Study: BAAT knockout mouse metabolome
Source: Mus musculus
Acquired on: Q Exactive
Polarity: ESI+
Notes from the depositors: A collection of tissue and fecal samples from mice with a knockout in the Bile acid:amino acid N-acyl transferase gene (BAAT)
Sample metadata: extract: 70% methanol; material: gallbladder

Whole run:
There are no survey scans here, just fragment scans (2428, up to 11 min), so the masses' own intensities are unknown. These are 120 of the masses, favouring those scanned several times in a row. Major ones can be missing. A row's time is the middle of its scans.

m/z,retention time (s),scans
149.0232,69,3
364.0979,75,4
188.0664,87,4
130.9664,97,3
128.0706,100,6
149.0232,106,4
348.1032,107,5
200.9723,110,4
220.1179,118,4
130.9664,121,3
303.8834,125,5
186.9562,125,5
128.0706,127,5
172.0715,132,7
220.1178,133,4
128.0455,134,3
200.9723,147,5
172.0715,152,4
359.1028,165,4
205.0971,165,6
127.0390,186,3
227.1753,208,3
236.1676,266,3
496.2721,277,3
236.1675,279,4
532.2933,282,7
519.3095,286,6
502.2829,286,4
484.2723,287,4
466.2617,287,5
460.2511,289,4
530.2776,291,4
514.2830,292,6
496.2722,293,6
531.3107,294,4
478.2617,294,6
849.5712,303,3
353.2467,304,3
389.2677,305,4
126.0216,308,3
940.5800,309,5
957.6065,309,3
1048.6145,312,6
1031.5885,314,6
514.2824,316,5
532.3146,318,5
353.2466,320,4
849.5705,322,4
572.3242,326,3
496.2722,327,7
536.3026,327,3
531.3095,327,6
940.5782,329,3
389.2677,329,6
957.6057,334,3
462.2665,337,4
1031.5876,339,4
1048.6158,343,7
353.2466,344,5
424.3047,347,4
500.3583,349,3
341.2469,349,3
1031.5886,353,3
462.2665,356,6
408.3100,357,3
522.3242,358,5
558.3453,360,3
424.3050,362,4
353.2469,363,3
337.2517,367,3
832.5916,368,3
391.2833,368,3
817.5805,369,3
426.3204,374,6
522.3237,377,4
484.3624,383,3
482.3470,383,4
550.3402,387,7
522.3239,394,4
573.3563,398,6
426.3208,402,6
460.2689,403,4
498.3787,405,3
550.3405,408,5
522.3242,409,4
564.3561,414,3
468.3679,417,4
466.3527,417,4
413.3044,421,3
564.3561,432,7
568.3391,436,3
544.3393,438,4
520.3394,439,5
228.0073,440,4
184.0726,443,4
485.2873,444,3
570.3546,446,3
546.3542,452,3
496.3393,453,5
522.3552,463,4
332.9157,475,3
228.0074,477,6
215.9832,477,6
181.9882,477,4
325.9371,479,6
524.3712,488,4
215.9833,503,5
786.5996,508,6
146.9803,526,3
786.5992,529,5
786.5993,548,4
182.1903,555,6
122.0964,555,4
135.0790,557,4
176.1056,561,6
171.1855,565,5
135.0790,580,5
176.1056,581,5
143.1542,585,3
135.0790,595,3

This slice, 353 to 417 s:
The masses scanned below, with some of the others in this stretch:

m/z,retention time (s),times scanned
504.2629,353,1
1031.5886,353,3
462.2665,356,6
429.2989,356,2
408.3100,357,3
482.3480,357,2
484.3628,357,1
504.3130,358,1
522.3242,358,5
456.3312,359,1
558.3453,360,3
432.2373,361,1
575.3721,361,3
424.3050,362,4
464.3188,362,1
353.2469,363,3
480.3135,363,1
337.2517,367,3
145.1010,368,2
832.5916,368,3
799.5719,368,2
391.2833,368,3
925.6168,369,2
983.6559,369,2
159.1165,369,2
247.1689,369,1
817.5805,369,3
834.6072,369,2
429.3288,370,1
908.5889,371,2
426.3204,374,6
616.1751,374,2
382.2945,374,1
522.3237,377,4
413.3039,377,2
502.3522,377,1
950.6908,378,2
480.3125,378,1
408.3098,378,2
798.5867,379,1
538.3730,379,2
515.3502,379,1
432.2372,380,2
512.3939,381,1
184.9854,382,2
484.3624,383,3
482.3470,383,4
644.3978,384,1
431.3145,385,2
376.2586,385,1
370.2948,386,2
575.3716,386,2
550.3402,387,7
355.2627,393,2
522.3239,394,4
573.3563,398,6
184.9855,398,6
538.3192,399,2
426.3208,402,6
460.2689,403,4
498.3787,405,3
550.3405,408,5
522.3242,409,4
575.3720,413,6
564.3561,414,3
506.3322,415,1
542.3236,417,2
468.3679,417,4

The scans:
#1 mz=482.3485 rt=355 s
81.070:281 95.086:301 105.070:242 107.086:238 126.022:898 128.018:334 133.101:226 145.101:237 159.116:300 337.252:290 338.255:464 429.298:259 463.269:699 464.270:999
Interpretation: Ion formula C27H48NO6+; adduct and structure open. Estimated probability 0.92. Class: Steroids and steroid derivatives. A better scan would help confirm this.

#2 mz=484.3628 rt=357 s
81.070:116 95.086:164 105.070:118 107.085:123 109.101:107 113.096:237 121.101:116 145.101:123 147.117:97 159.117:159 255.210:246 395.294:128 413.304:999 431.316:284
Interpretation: Fragments: 431.316 C27H43O4+, 413.304 C27H41O3+, 255.210 C19H27+, 159.117 C12H15+, 113.096 C7H13O+, 95.086 C7H11+. Ion C27H50NO6+, likely [M+NH4]+ of C27H46O6; structure open. Estimated probability 0.93.
Possible structures for C27H46O6 [M+NH4]+ (probability): 0.09 CC(CCC(O)C(C)C(=O)O)C1CCC2C3C(O)CC4CC(O)CCC4(C)C3CC(O)C12C; 0.08 CC(CCCC(CO)C(=O)O)C1CCC2C3C(O)CC4CC(O)CCC4(C)C3CC(O)C12C; 0.03 CC(CCCC(C)C1CCC2C3C(O)CC4CC(O)CC(O)C4(C)C3CC(O)C12C)C(=O)O; 0.80 not listed

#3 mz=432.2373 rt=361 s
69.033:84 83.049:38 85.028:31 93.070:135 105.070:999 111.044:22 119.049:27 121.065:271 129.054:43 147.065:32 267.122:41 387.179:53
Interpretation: Assigned ions: 121.065 C8H9O+, 105.070 C8H9+, 93.070 C7H9+, 69.033 C4H5O+. Tentative composition C24H34NO6+. Estimated probability 0.85.

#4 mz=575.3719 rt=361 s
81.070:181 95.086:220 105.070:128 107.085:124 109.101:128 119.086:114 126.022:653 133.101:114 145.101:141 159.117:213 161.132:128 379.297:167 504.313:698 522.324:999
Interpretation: Assigned product ions: 522.324 C29H48NO5S+, 504.313 C29H46NO4S+, 159.117 C12H15+, 126.022 C2H8NO3S+, 95.086 C7H11+, 81.070 C6H9+. Tentatively CC(CCCC(C)C1CCC2C3C(O)CC4CC(O)CCC4(C)C3CC(O)C12C)C(=O)NCCS(=O)(=O)O or a related isomer (C29H51NO7S, [M+NH4]+). Estimated probability 0.52.
Possible structures for C29H51NO7S [M+NH4]+ (probability): 0.27 CC(CCCC(C)C1CCC2C3C(O)CC4CC(O)CCC4(C)C3CC(O)C12C)C(=O)NCCS(=O)(=O)O; 0.03 CC(CCCC(C)C1CCC2C3C(O)CC4CC(O)CC(O)C4(C)C3CCC12C)C(=O)NCCS(=O)(=O)O; 0.70 not listed

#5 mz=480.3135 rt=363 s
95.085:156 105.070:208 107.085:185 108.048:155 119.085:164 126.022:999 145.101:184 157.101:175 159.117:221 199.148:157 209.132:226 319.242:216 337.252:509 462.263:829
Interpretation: Ion C27H46NO4S+, likely [M+H]+ of C27H45NO4S; structure open. A better scan would help confirm this. Estimated probability 0.81.
Possible structures for C27H45NO4S [M+H]+ (probability): 0.18 CSCCNC(=O)CCC(C)C1CCC2C3C(O)CC4CC(O)CCC4(C)C3CC(=O)C12C (in silico); 0.82 not listed

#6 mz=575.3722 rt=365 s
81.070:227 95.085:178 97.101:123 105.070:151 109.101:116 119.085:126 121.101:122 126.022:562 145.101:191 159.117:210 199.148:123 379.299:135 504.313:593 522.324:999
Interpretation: Tentatively CC(CCCC(C)C1CCC2C3C(O)CC4CC(O)CCC4(C)C3CC(O)C12C)C(=O)NCCS(=O)(=O)O or a related isomer (C29H51NO7S, [M+NH4]+). Estimated probability 0.52.
Possible structures for C29H51NO7S [M+NH4]+ (probability): 0.27 CC(CCCC(C)C1CCC2C3C(O)CC4CC(O)CCC4(C)C3CC(O)C12C)C(=O)NCCS(=O)(=O)O; 0.03 CC(CCCC(C)C1CCC2C3C(O)CC4CC(O)CC(O)C4(C)C3CCC12C)C(=O)NCCS(=O)(=O)O; 0.70 not listed

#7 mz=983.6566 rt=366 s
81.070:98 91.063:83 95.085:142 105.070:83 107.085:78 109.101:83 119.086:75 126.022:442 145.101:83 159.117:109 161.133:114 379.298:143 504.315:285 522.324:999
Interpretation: Tentative composition C56H91N2O12+. Another ion of the same compound would help confirm this. Estimated probability 0.72.

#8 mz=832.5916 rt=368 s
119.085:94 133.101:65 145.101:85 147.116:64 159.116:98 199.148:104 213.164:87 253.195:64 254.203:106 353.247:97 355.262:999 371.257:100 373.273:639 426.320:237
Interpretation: Tentative composition C48H82NO10+. A better scan would help confirm this. Estimated probability 0.81.

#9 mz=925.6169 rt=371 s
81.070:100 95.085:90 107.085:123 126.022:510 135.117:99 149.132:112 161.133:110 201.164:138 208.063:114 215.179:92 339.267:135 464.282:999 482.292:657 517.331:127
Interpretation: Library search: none. No confident formula. Fragments with one fitting formula: 161.133 C12H17+, 149.132 C11H17+, 135.117 C10H15+, 107.085 C8H11+, 81.070 C6H9+.

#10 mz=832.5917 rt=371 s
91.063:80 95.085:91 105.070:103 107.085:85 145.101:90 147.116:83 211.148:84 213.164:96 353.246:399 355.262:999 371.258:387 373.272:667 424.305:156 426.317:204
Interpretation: Fragments: 373.272 C24H37O3+, 371.258 C24H35O3+, 355.262 C24H35O2+, 353.246 C24H33O2+. Ion C48H82NO10+, likely [M+NH4]+ of C48H78O10; structure open. Estimated probability 0.80.

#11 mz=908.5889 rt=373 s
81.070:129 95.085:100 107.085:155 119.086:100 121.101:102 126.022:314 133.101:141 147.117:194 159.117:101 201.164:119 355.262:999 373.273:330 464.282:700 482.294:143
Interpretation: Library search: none. No confident formula. Fragments with one fitting formula: 147.117 C11H15+, 133.101 C10H13+, 121.101 C9H13+, 107.085 C8H11+, 81.070 C6H9+.

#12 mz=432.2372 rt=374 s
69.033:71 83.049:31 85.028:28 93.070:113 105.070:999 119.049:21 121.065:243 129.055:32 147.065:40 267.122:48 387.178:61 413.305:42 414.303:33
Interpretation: Peaks explained: 387.178 C22H27O6+, 267.122 C14H19O5+, 121.065 C8H9O+, 105.070 C8H9+, 93.070 C7H9+, 69.033 C4H5O+. Tentative composition C24H34NO6+. Estimated probability 0.85.

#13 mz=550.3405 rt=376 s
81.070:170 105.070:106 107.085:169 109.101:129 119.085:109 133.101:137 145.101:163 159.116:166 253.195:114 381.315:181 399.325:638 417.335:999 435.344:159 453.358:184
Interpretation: Fragment formulas: 453.358 C27H49O5+, 81.070 C6H9+. Ion formula C27H52NO8S+; adduct and structure open.

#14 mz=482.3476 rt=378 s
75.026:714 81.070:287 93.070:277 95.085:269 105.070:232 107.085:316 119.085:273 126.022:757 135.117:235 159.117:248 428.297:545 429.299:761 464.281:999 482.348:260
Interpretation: Peaks explained: 429.299 C27H41O4+, 107.085 C8H11+, 93.070 C7H9+, 81.070 C6H9+. Ion C27H48NO6+, likely [M+NH4]+ of C27H44O6; structure open. Estimated probability 0.72. Class: Steroids and steroid derivatives.

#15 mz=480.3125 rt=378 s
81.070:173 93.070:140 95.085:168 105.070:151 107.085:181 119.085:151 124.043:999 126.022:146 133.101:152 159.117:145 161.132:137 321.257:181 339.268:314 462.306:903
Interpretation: Tentative composition C27H46NO4S+. A better scan would help confirm this. Estimated probability 0.87.

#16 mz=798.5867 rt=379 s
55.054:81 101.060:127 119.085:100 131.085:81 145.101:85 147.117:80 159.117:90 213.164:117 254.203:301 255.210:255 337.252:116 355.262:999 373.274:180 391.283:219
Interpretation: Assigned product ions: 391.283 C24H39O4+, 373.274 C24H37O3+, 355.262 C24H35O2+, 255.210 C19H27+, 213.164 C16H21+, 101.060 C5H9O2+. Tentative composition C48H80NO8+. Estimated probability 0.51.

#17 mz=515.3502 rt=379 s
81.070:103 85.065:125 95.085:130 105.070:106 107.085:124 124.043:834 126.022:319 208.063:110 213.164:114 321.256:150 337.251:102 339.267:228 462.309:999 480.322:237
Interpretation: Peaks explained: 339.267 C24H35O+, 126.022 C2H8NO3S+, 124.043 C3H10NO2S+, 107.085 C8H11+, 95.085 C7H11+, 85.065 C5H9O+. Ion C27H51N2O5S+, likely [M+NH4]+ of C27H47NO5S; structure open. Estimated probability 0.95.
Possible structures for C27H47NO5S [M+NH4]+ (probability): 0.47 CC(CCC(=O)NCCS(C)(=O)=O)C1CCC2C3C(O)CC4CC(O)CCC4(C)C3CCC12C; 0.06 CC(CCC(=O)NCCS(C)(=O)=O)C1CCC2C3CCC4CC(O)CCC4(C)C3CC(O)C12C; 0.47 not listed

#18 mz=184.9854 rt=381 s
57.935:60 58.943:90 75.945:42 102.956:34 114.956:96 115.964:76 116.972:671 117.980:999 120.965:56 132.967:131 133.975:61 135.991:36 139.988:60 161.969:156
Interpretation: Likely inorganic or metal-containing ion. Estimated probability 0.80.

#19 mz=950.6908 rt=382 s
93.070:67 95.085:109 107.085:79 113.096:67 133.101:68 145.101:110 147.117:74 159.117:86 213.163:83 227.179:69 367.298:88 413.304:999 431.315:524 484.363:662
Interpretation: [2M+NH4]+ of C27H46O6; probably CC(CCCC(CO)C(=O)O)C1CCC2C3C(O)CC4CC(O)CCC4(C)C3CC(O)C12C or a near isomer. Another ion of the same compound would help confirm this. Estimated probability 0.73.

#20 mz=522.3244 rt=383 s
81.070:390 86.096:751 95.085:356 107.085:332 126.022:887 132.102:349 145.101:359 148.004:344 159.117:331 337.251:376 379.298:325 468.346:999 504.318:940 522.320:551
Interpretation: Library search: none. No confident formula. Fragments with one fitting formula: 145.101 C11H13+, 132.102 C6H14NO2+, 95.085 C7H11+, 86.096 C5H12N+, 81.070 C6H9+. Often a marker: 86.096 (leucine or isoleucine immonium); isomers are possible.

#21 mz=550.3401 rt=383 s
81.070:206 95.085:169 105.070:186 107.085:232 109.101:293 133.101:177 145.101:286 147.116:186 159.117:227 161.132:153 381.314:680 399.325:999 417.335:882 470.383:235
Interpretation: Peaks explained: 470.383 C27H52NO5+, 159.117 C12H15+, 145.101 C11H13+, 109.101 C8H13+, 107.085 C8H11+, 81.070 C6H9+. Ion formula C27H52NO8S+; adduct and structure open. Estimated probability 0.99.

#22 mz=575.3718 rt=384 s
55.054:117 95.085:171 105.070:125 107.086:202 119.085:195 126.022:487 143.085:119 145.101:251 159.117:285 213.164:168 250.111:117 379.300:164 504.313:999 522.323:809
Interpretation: Fragments: 522.323 C29H48NO5S+, 504.313 C29H46NO4S+, 159.117 C12H15+, 126.022 C2H8NO3S+. Tentatively CC(CCCC(C)C1CCC2C3C(O)CC4CC(O)CCC4(C)C3CC(O)C12C)C(=O)NCCS(=O)(=O)O or a related isomer (C29H51NO7S, [M+NH4]+). Estimated probability 0.52.
Possible structures for C29H51NO7S [M+NH4]+ (probability): 0.27 CC(CCCC(C)C1CCC2C3C(O)CC4CC(O)CCC4(C)C3CC(O)C12C)C(=O)NCCS(=O)(=O)O; 0.03 CC(CCCC(C)C1CCC2C3C(O)CC4CC(O)CC(O)C4(C)C3CCC12C)C(=O)NCCS(=O)(=O)O; 0.70 not listed

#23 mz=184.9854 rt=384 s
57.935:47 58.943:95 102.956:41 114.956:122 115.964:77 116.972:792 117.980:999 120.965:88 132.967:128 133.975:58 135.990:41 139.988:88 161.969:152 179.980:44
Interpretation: Likely inorganic or metal-containing ion. Estimated probability 0.80.

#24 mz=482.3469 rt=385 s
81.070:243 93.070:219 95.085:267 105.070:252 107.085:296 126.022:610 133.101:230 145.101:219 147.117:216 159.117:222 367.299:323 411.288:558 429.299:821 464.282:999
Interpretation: Fragments: 429.299 C27H41O4+, 411.288 C27H39O3+. Ion C27H48NO6+, likely [M+NH4]+ of C27H44O6; structure open. Estimated probability 0.75.

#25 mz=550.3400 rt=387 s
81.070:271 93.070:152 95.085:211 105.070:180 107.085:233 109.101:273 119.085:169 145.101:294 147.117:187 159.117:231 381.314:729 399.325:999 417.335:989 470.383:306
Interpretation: Assigned product ions: 470.383 C27H52NO5+, 145.101 C11H13+, 109.101 C8H13+. Ion formula C27H52NO8S+; adduct and structure open. Estimated probability 0.99.

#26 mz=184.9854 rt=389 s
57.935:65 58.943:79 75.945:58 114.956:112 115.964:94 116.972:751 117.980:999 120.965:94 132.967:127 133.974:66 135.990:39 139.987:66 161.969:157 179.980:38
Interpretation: Likely inorganic or metal-containing ion. Estimated probability 0.80.

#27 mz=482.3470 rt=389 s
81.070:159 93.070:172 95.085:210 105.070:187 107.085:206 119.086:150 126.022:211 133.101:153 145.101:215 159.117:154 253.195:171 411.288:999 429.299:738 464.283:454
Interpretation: Fragment formulas: 429.299 C27H41O4+, 411.288 C27H39O3+, 145.101 C11H13+, 107.085 C8H11+, 105.070 C8H9+, 95.085 C7H11+. Ion C27H48NO6+, likely [M+NH4]+ of C27H44O6; structure open. Estimated probability 0.75.

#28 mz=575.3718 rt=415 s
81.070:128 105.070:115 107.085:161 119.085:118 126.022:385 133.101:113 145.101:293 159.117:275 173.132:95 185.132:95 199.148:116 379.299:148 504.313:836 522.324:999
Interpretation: Fragment formulas: 522.324 C29H48NO5S+, 504.313 C29H46NO4S+, 126.022 C2H8NO3S+. Tentatively CC(CCCC(C)C1CCC2C3C(O)CC4CC(O)CCC4(C)C3CC(O)C12C)C(=O)NCCS(=O)(=O)O or a related isomer (C29H51NO7S, [M+NH4]+). Estimated probability 0.53.
Possible structures for C29H51NO7S [M+NH4]+ (probability): 0.27 CC(CCCC(C)C1CCC2C3C(O)CC4CC(O)CCC4(C)C3CC(O)C12C)C(=O)NCCS(=O)(=O)O; 0.03 CC(CCCC(C)C1CCC2C3C(O)CC4CC(O)CC(O)C4(C)C3CCC12C)C(=O)NCCS(=O)(=O)O; 0.70 not listed

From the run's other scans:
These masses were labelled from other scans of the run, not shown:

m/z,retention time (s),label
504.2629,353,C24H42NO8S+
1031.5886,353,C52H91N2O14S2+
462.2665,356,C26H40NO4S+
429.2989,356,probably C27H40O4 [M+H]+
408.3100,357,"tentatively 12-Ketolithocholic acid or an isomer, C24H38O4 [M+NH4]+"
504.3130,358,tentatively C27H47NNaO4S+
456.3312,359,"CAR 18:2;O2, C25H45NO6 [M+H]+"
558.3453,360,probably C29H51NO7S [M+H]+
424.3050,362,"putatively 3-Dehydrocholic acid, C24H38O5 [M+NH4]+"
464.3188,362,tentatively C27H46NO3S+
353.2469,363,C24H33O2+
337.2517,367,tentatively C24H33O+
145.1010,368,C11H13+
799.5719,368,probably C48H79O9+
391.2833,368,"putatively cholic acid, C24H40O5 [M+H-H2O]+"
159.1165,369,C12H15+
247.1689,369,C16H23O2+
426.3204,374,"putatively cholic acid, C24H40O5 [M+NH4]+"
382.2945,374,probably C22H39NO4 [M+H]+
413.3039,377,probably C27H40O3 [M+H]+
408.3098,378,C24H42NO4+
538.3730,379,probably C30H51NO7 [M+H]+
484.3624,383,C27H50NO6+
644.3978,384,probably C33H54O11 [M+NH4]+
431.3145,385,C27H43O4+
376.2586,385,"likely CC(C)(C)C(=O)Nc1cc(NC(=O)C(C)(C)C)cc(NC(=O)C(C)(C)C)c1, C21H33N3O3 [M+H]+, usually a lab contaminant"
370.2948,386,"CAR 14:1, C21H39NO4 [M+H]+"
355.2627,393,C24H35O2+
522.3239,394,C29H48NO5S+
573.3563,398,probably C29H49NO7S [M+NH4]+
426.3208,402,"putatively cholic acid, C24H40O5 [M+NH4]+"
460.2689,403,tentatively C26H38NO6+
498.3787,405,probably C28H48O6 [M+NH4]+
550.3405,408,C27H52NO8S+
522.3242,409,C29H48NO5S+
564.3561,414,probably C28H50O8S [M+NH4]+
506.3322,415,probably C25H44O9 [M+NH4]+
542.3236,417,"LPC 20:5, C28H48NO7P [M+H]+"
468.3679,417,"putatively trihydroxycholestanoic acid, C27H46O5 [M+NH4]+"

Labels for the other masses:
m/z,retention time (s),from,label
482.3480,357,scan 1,probably C27H48NO6+
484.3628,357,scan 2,probably C27H46O6 [M+NH4]+
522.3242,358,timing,probably [M+H-2H2O]+ of the molecule that gives 558.3453 (C29H51NO7S)
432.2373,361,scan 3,tentatively C24H34NO6+
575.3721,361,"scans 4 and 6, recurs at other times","tentatively CC(CCCC(C)C1CCC2C3C(O)CC4CC(O)CCC4(C)C3CC(O)C12C)C(=O)NCCS(=O)(=O)O or an isomer, C29H51NO7S [M+NH4]+ (perhaps background, or a peak's tail)"
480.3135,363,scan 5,probably C27H45NO4S [M+H]+
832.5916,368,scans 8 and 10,probably C48H78O10 [M+NH4]+
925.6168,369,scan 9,unlabelled
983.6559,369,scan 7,tentatively C56H91N2O12+
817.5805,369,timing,probably [2M+H]+ of the molecule that gives 426.3204 (putatively cholic acid)
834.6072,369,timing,probably [2M+NH4]+ of the molecule that gives 426.3204 (putatively cholic acid)
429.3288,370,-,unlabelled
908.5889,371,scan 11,unlabelled
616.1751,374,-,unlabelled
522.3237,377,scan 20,unlabelled
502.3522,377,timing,probably [M+H-2H2O]+ of the molecule that gives 538.3730 (C30H51NO7)
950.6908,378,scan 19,"likely CC(CCCC(CO)C(=O)O)C1CCC2C3C(O)CC4CC(O)CCC4(C)C3CC(O)C12C or an isomer, C27H46O6 [2M+NH4]+"
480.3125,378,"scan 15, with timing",probably [M+H-H2O]+ of the molecule that gives 515.3502 (C27H47NO5S)
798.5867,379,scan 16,tentatively C48H80NO8+
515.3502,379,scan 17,probably C27H47NO5S [M+NH4]+
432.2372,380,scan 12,tentatively C24H34NO6+
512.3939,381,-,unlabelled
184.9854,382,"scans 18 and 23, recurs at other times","probably an inorganic or metal-containing ion (perhaps background, or a peak's tail)"
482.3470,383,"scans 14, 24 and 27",probably C27H44O6 [M+NH4]+
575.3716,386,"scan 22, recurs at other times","tentatively CC(CCCC(C)C1CCC2C3C(O)CC4CC(O)CCC4(C)C3CC(O)C12C)C(=O)NCCS(=O)(=O)O or an isomer, C29H51NO7S [M+NH4]+ (perhaps background, or a peak's tail)"
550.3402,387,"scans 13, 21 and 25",probably C27H52NO8S+
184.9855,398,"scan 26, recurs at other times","probably an inorganic or metal-containing ion (perhaps background, or a peak's tail)"
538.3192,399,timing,probably [M+H-H2O]+ of the molecule that gives 573.3563 (C29H49NO7S)
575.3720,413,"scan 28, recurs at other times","tentatively CC(CCCC(C)C1CCC2C3C(O)CC4CC(O)CCC4(C)C3CC(O)C12C)C(=O)NCCS(=O)(=O)O or an isomer, C29H51NO7S [M+NH4]+ (perhaps background, or a peak's tail)"

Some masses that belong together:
- At 360 s, 2 masses probably come from one molecule, C29H51NO7S: 558.3453 [M+H]+ and 522.3242 [M+H-2H2O]+.
- At 374 s, 3 masses probably come from one molecule, putatively cholic acid (C24H40O5): 426.3204 [M+NH4]+, 817.5805 [2M+H]+ and 834.6072 [2M+NH4]+.
- At 379 s, 2 masses probably come from one molecule, C30H51NO7: 538.3730 [M+H]+ and 502.3522 [M+H-2H2O]+.
- At 379 s, 2 masses probably come from one molecule, C27H47NO5S: 515.3502 [M+NH4]+ and 480.3125 [M+H-H2O]+.
- At 398 s, 2 masses probably come from one molecule, C29H49NO7S: 573.3563 [M+NH4]+ and 538.3192 [M+H-H2O]+.